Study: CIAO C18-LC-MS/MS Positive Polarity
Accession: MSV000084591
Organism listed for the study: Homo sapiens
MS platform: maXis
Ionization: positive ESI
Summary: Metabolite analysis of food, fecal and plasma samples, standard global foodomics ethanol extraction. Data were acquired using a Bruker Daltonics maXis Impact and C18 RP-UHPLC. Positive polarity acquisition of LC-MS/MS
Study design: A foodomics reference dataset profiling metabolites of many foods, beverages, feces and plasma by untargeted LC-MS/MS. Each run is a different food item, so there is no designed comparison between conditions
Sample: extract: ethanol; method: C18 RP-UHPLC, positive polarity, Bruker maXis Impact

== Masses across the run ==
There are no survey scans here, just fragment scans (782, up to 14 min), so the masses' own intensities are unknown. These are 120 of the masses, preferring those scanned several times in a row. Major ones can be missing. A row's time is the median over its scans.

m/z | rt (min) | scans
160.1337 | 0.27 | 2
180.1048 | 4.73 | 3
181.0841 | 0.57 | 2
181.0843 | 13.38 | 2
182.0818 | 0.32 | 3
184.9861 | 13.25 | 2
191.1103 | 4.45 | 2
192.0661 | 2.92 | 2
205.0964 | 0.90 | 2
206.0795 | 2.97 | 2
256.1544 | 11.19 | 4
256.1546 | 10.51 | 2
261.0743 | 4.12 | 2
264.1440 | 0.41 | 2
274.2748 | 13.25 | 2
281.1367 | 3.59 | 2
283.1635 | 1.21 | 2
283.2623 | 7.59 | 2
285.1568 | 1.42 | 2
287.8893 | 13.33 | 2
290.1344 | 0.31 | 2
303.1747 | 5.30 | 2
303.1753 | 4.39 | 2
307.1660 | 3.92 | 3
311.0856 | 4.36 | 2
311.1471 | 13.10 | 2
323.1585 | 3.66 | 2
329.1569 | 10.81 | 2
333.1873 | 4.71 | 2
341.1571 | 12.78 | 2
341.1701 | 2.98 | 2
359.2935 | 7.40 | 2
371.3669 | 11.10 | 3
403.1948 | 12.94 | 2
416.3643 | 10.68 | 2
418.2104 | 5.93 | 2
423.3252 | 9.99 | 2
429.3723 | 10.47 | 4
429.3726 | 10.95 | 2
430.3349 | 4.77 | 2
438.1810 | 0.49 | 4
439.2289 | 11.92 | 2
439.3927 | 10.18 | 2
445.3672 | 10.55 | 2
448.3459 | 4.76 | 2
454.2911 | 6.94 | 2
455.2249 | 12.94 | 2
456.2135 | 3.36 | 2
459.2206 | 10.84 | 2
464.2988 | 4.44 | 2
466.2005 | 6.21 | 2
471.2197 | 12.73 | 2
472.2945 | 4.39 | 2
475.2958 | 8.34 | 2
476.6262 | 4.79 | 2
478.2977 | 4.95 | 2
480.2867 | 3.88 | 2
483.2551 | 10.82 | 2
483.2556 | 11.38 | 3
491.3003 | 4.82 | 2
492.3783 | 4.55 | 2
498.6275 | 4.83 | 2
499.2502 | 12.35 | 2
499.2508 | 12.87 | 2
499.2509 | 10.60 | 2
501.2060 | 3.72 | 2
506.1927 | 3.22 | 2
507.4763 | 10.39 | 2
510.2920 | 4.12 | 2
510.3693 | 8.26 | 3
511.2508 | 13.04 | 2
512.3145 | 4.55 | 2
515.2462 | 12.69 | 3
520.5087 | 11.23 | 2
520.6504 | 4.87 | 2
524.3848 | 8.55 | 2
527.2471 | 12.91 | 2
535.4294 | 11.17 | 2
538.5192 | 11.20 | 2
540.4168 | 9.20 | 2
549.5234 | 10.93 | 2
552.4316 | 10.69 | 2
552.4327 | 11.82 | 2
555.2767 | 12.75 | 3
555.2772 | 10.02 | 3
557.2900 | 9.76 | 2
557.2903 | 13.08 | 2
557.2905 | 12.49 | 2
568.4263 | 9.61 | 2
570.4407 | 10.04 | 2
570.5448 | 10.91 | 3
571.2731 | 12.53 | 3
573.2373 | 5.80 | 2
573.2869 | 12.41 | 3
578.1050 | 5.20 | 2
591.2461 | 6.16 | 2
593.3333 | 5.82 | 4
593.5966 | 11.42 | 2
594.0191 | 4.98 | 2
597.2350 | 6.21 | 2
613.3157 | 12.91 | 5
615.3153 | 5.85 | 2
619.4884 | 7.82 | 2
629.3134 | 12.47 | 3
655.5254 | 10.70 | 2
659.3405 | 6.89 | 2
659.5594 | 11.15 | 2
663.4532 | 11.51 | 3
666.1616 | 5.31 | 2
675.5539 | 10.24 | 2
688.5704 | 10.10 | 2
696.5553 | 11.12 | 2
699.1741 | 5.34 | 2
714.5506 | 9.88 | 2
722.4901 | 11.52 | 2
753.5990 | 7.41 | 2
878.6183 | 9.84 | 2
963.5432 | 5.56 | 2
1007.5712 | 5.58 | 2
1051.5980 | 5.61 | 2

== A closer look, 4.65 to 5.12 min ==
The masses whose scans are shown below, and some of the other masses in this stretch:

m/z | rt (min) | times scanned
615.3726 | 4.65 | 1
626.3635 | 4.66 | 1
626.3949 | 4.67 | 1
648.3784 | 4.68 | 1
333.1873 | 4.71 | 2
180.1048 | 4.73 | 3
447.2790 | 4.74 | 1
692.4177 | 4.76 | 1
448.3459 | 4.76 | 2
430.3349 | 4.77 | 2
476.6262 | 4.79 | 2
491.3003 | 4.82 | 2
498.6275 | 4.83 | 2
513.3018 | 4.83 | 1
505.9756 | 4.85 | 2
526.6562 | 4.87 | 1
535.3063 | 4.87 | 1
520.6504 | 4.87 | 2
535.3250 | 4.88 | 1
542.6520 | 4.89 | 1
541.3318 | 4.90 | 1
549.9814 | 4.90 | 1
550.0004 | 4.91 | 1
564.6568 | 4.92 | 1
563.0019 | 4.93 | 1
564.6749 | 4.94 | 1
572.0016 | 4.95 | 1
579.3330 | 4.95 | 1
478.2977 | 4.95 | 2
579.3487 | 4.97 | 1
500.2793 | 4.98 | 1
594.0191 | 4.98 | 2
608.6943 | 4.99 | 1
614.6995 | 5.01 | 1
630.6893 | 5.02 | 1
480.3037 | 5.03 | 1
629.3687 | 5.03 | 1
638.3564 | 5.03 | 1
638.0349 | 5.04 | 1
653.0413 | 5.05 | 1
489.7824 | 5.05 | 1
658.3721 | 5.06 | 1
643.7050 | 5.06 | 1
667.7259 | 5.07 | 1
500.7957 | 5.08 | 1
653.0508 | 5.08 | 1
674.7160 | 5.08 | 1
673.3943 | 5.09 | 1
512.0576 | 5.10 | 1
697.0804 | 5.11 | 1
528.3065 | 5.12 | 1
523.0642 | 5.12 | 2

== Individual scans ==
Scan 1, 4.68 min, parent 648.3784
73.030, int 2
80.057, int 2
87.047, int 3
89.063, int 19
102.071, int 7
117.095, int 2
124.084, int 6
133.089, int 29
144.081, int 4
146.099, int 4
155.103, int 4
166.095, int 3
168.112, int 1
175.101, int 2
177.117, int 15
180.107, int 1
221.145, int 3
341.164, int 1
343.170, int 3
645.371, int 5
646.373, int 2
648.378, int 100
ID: Best ion formula, uncertain: C28H58NO15+. This spectrum alone may not be enough to confirm it.

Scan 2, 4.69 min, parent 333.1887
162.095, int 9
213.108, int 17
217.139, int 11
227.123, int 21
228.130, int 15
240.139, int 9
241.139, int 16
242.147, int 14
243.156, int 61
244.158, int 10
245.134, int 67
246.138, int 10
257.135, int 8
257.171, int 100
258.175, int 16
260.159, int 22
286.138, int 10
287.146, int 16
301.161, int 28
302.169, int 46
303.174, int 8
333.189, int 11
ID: Mass differences fit CH4O to 301.161, C2H6O to 287.146. No confident formula. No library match.

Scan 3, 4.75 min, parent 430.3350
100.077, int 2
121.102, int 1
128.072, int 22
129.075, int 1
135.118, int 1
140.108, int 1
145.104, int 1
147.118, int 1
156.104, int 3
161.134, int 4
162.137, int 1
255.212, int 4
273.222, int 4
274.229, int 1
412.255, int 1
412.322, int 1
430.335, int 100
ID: Likely formula C27H43NO3 ([M+H]+, ion C27H44NO3+). Likely class: Steroids and steroid derivatives.
Assigned peaks: 100.077: C5H10NO+; 128.072: C6H10NO2+; 140.108: C8H14NO+; 147.118: C11H15+; 161.134: C12H17+; 255.212: C19H27+; 273.222: C19H29O+; 412.322: C27H42NO2+; 430.335: precursor

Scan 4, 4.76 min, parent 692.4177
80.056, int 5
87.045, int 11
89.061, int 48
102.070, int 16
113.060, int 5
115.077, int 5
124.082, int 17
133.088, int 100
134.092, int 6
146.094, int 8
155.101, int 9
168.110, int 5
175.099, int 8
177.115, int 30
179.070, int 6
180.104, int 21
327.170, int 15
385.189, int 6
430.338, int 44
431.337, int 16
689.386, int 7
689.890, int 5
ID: Low-mass fragments fit 89.061 C4H9O2+, 87.045 C4H7O2+. Often a marker: 89.061 (polyethylene glycol unit); isomers are possible. No confident formula. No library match.

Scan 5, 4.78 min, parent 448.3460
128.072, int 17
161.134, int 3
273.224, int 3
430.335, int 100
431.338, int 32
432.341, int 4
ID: The ion is C27H46NO4+. Likely class: Steroids and steroid derivatives. This scan alone may not settle the call.
Assigned peaks: 128.072: C6H10NO2+; 430.335: C27H44NO3+

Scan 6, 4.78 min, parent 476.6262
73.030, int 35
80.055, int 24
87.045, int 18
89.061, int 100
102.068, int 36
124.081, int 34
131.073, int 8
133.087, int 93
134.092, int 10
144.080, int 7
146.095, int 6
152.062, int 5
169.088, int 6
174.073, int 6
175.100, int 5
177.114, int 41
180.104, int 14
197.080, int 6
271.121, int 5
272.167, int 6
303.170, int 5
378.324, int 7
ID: Low-mass fragments fit 89.061 C4H9O2+, 87.045 C4H7O2+, 73.030 C3H5O2+. Often a marker: 89.061 (polyethylene glycol unit); isomers are possible. No confident formula. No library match.

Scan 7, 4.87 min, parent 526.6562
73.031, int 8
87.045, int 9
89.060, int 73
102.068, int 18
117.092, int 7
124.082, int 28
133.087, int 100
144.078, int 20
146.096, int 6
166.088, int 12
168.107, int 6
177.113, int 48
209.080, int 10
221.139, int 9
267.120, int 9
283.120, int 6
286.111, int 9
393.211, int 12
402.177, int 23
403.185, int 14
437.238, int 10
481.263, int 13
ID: Low-mass fragments fit 89.060 C4H9O2+, 87.045 C4H7O2+. Often a marker: 89.060 (polyethylene glycol unit); isomers are possible. No confident formula. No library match.

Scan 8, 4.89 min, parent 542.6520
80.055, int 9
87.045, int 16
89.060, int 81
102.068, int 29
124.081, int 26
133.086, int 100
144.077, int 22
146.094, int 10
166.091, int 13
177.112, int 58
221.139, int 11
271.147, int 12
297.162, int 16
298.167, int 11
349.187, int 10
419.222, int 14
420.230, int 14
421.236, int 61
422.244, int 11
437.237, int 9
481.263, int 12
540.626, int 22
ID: Low-mass fragments fit 89.060 C4H9O2+, 87.045 C4H7O2+. Often a marker: 89.060 (polyethylene glycol unit); isomers are possible. No confident formula. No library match.

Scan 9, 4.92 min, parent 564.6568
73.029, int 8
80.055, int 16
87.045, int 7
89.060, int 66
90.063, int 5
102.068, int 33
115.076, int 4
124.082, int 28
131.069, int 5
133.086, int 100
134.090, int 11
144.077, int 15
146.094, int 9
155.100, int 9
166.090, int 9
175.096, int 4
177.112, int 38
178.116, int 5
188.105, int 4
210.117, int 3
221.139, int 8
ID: Low-mass fragments fit 89.060 C4H9O2+, 87.045 C4H7O2+, 73.029 C3H5O2+. Often a marker: 89.060 (polyethylene glycol unit); isomers are possible. No confident formula. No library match.

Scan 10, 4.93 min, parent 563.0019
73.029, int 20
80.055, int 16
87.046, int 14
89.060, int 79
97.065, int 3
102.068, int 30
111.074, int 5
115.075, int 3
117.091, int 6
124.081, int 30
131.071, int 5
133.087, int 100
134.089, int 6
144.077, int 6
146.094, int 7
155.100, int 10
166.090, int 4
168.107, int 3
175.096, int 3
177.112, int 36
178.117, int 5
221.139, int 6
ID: Low-mass fragments fit 89.060 C4H9O2+, 87.046 C4H7O2+, 73.029 C3H5O2+. Often a marker: 89.060 (polyethylene glycol unit); isomers are possible. No confident formula. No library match.

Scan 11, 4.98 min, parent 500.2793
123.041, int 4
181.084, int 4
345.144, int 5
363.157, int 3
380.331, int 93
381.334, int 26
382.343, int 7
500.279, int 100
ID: Best ion formula, uncertain: C27H43NNaO4S+.
Assigned peaks: 380.331: C25H43NNa+; 500.279: precursor
Chance of each structure for C27H43NO4S [M+Na]+: CC1CCC2C(C)C3C(CC4C5CC=C6CC(OS(=O)(=O)O)CCC6(C)C5CCC43C)N2C1 (in silico): 0.12; other: 0.88

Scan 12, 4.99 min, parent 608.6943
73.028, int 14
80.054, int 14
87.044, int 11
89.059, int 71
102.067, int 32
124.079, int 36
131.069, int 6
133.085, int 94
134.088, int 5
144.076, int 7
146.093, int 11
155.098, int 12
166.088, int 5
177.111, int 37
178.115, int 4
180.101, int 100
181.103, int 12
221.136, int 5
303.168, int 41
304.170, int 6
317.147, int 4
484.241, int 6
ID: Low-mass fragments fit 89.059 C4H9O2+, 87.044 C4H7O2+, 73.028 C3H5O2+. Often a marker: 89.059 (polyethylene glycol unit); isomers are possible. No confident formula. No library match.

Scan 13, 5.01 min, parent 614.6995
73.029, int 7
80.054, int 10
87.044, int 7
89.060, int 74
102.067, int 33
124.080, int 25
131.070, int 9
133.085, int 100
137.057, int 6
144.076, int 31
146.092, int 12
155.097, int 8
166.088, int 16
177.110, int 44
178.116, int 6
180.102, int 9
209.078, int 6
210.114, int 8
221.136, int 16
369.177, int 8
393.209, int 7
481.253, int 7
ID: Low-mass fragments fit 89.060 C4H9O2+, 87.044 C4H7O2+, 73.029 C3H5O2+. Often a marker: 89.060 (polyethylene glycol unit); isomers are possible. No confident formula. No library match.

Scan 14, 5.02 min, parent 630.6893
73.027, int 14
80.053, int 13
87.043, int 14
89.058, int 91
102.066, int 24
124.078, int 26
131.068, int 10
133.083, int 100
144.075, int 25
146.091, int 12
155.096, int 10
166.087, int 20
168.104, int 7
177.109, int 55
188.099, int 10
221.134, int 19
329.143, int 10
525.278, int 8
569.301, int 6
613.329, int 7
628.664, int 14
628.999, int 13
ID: Low-mass fragments fit 89.058 C4H9O2+, 87.043 C4H7O2+, 73.027 C3H5O2+. Often a marker: 89.058 (polyethylene glycol unit); isomers are possible. No confident formula. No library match.

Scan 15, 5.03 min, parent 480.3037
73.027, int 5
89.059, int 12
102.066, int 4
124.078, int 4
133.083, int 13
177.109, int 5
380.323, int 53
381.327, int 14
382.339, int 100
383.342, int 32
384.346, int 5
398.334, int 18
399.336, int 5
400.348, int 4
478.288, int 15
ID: Low-mass fragments fit 89.059 C4H9O2+, 73.027 C3H5O2+. No confident formula. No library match.

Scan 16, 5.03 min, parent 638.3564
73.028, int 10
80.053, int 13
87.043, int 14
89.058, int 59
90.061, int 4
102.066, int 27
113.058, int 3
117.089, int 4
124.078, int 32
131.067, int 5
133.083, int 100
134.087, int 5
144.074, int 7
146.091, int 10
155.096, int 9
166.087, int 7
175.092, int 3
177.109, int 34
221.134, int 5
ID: Low-mass fragments fit 146.091 C5H12N3O2+, 89.058 C4H9O2+, 87.043 C4H7O2+, 73.028 C3H5O2+. Often a marker: 89.058 (polyethylene glycol unit); isomers are possible. No confident formula. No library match.

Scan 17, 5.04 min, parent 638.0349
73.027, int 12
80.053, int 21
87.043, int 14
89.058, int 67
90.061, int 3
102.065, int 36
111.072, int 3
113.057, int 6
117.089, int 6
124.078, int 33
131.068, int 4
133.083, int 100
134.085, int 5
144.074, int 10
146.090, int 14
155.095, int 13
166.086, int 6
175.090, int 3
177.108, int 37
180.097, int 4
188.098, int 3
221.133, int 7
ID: Low-mass fragments fit 87.043 C4H7O2+, 73.027 C3H5O2+. No confident formula. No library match.

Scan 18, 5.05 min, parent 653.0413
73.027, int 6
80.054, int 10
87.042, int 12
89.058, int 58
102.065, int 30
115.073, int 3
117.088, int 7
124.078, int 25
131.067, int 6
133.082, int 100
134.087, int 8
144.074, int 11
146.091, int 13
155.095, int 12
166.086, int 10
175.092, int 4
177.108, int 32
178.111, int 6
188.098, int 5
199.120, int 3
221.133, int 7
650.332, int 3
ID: Low-mass fragments fit 146.091 C5H12N3O2+, 89.058 C4H9O2+, 73.027 C3H5O2+. Often a marker: 89.058 (polyethylene glycol unit); isomers are possible. No confident formula. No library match.

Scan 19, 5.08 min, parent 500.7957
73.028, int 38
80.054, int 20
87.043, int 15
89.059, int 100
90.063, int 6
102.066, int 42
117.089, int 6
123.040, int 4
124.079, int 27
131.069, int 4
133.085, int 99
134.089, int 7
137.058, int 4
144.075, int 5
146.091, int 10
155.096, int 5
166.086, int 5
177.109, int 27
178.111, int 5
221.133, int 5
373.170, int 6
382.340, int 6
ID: Low-mass fragments fit 146.091 C5H12N3O2+, 89.059 C4H9O2+, 87.043 C4H7O2+, 73.028 C3H5O2+. Often a marker: 89.059 (polyethylene glycol unit); isomers are possible. No confident formula. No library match.

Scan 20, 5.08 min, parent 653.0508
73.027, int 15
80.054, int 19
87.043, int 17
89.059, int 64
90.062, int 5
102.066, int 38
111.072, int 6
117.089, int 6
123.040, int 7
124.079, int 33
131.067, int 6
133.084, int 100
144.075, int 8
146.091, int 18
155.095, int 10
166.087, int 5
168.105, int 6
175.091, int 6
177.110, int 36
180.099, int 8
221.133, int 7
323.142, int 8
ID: Low-mass fragments fit 89.059 C4H9O2+, 87.043 C4H7O2+, 73.027 C3H5O2+. Often a marker: 89.059 (polyethylene glycol unit); isomers are possible. No confident formula. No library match.

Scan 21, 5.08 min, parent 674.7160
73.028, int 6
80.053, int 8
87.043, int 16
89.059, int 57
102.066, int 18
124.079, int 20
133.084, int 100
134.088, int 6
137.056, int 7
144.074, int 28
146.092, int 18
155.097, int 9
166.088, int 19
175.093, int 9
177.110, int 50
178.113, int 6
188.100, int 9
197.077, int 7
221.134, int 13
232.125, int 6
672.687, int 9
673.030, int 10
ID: Low-mass fragments fit 89.059 C4H9O2+, 87.043 C4H7O2+, 73.028 C3H5O2+. Often a marker: 89.059 (polyethylene glycol unit); isomers are possible. No confident formula. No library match.

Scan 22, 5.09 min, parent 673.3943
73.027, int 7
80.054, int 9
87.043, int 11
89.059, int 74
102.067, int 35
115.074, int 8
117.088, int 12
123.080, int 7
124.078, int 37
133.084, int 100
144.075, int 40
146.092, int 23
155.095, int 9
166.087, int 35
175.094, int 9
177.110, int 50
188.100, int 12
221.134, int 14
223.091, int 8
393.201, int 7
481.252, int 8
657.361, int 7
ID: Best ion formula, uncertain: C36H58NaO10+. This scan alone may not settle the call.
Assigned peaks: 73.027: C3H5O2+; 87.043: C4H7O2+; 115.074: C6H11O2+; 221.134: C17H17+; 393.201: C23H30NaO4+; 481.252: C27H38NaO6+; 657.361: C35H54NaO10+
Chance of each structure for C36H58O10 [M+Na]+: CC1C(CO)CCC2(C(=O)OC3OC(CO)C(O)C(O)C3O)CCC3(C)C(=CCC4C5(C)CC(O)C(O)C(C)(C)C5CCC43C)C12: 0.06; Rosamultin, CC1CCC2(C(=O)OC3OC(CO)C(O)C(O)C3O)CCC3(C)C(=CCC4C5(C)CC(O)C(O)C(C)(C)C5CCC43C)C2C1(C)O: 0.04; other: 0.90

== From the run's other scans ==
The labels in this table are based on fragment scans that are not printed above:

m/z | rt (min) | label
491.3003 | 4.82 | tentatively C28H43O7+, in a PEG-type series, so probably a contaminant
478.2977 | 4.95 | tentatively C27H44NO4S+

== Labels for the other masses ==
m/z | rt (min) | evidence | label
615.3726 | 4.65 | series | probably a PEG-type polymer or detergent, one of a series with steps of C2H4O
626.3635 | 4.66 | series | probably a PEG-type polymer or detergent, one of a series with steps of C2H4O
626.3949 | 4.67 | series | probably a PEG-type polymer or detergent, one of a series with steps of C2H4O
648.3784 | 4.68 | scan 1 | tentatively C28H58NO15+, in a PEG-type series, so probably a contaminant
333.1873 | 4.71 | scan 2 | unlabelled
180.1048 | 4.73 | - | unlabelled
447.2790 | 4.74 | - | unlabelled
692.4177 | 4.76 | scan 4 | unlabelled
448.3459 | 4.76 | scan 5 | probably C27H46NO4+
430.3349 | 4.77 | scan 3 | probably C27H43NO3 [M+H]+
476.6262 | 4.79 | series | probably a PEG-type polymer or detergent, one of a series with steps of C2H4O
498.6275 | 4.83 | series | probably a PEG-type polymer or detergent, one of a series with steps of C2H4O
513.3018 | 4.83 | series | probably a PEG-type polymer or detergent, one of a series with steps of C2H4O
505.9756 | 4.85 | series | probably a PEG-type polymer or detergent, one of a series with steps of C2H4O
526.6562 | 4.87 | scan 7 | unlabelled
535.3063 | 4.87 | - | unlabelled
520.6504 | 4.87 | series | probably a PEG-type polymer or detergent, one of a series with steps of C2H4O
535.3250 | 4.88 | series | probably a PEG-type polymer or detergent, one of a series with steps of C2H4O
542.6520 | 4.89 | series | probably a PEG-type polymer or detergent, one of a series with steps of C2H4O
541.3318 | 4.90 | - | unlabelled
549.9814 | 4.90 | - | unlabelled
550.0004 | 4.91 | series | probably a PEG-type polymer or detergent, one of a series with steps of C2H4O
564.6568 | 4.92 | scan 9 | unlabelled
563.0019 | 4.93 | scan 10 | unlabelled
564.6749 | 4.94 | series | probably a PEG-type polymer or detergent, one of a series with steps of C2H4O
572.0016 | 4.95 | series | probably a PEG-type polymer or detergent, one of a series with steps of C2H4O
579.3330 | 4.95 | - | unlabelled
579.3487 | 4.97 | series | probably a PEG-type polymer or detergent, one of a series with steps of C2H4O
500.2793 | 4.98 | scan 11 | tentatively C27H43NNaO4S+
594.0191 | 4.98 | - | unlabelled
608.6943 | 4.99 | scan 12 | unlabelled
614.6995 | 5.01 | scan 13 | unlabelled
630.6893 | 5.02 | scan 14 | unlabelled
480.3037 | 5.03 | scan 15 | unlabelled
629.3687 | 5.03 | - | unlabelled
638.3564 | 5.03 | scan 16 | unlabelled
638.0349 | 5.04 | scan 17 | unlabelled
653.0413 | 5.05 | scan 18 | unlabelled
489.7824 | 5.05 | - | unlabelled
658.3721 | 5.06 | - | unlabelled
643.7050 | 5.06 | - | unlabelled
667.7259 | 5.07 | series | probably a PEG-type polymer or detergent, one of a series with steps of C2H4O
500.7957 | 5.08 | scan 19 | unlabelled
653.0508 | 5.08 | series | probably a PEG-type polymer or detergent, one of a series with steps of C2H4O
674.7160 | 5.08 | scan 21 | unlabelled
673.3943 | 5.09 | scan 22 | tentatively C36H58NaO10+
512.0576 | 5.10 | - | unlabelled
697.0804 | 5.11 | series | probably a PEG-type polymer or detergent, one of a series with steps of C2H4O
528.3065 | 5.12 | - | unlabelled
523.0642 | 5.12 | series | probably a PEG-type polymer or detergent, one of a series with steps of C2H4O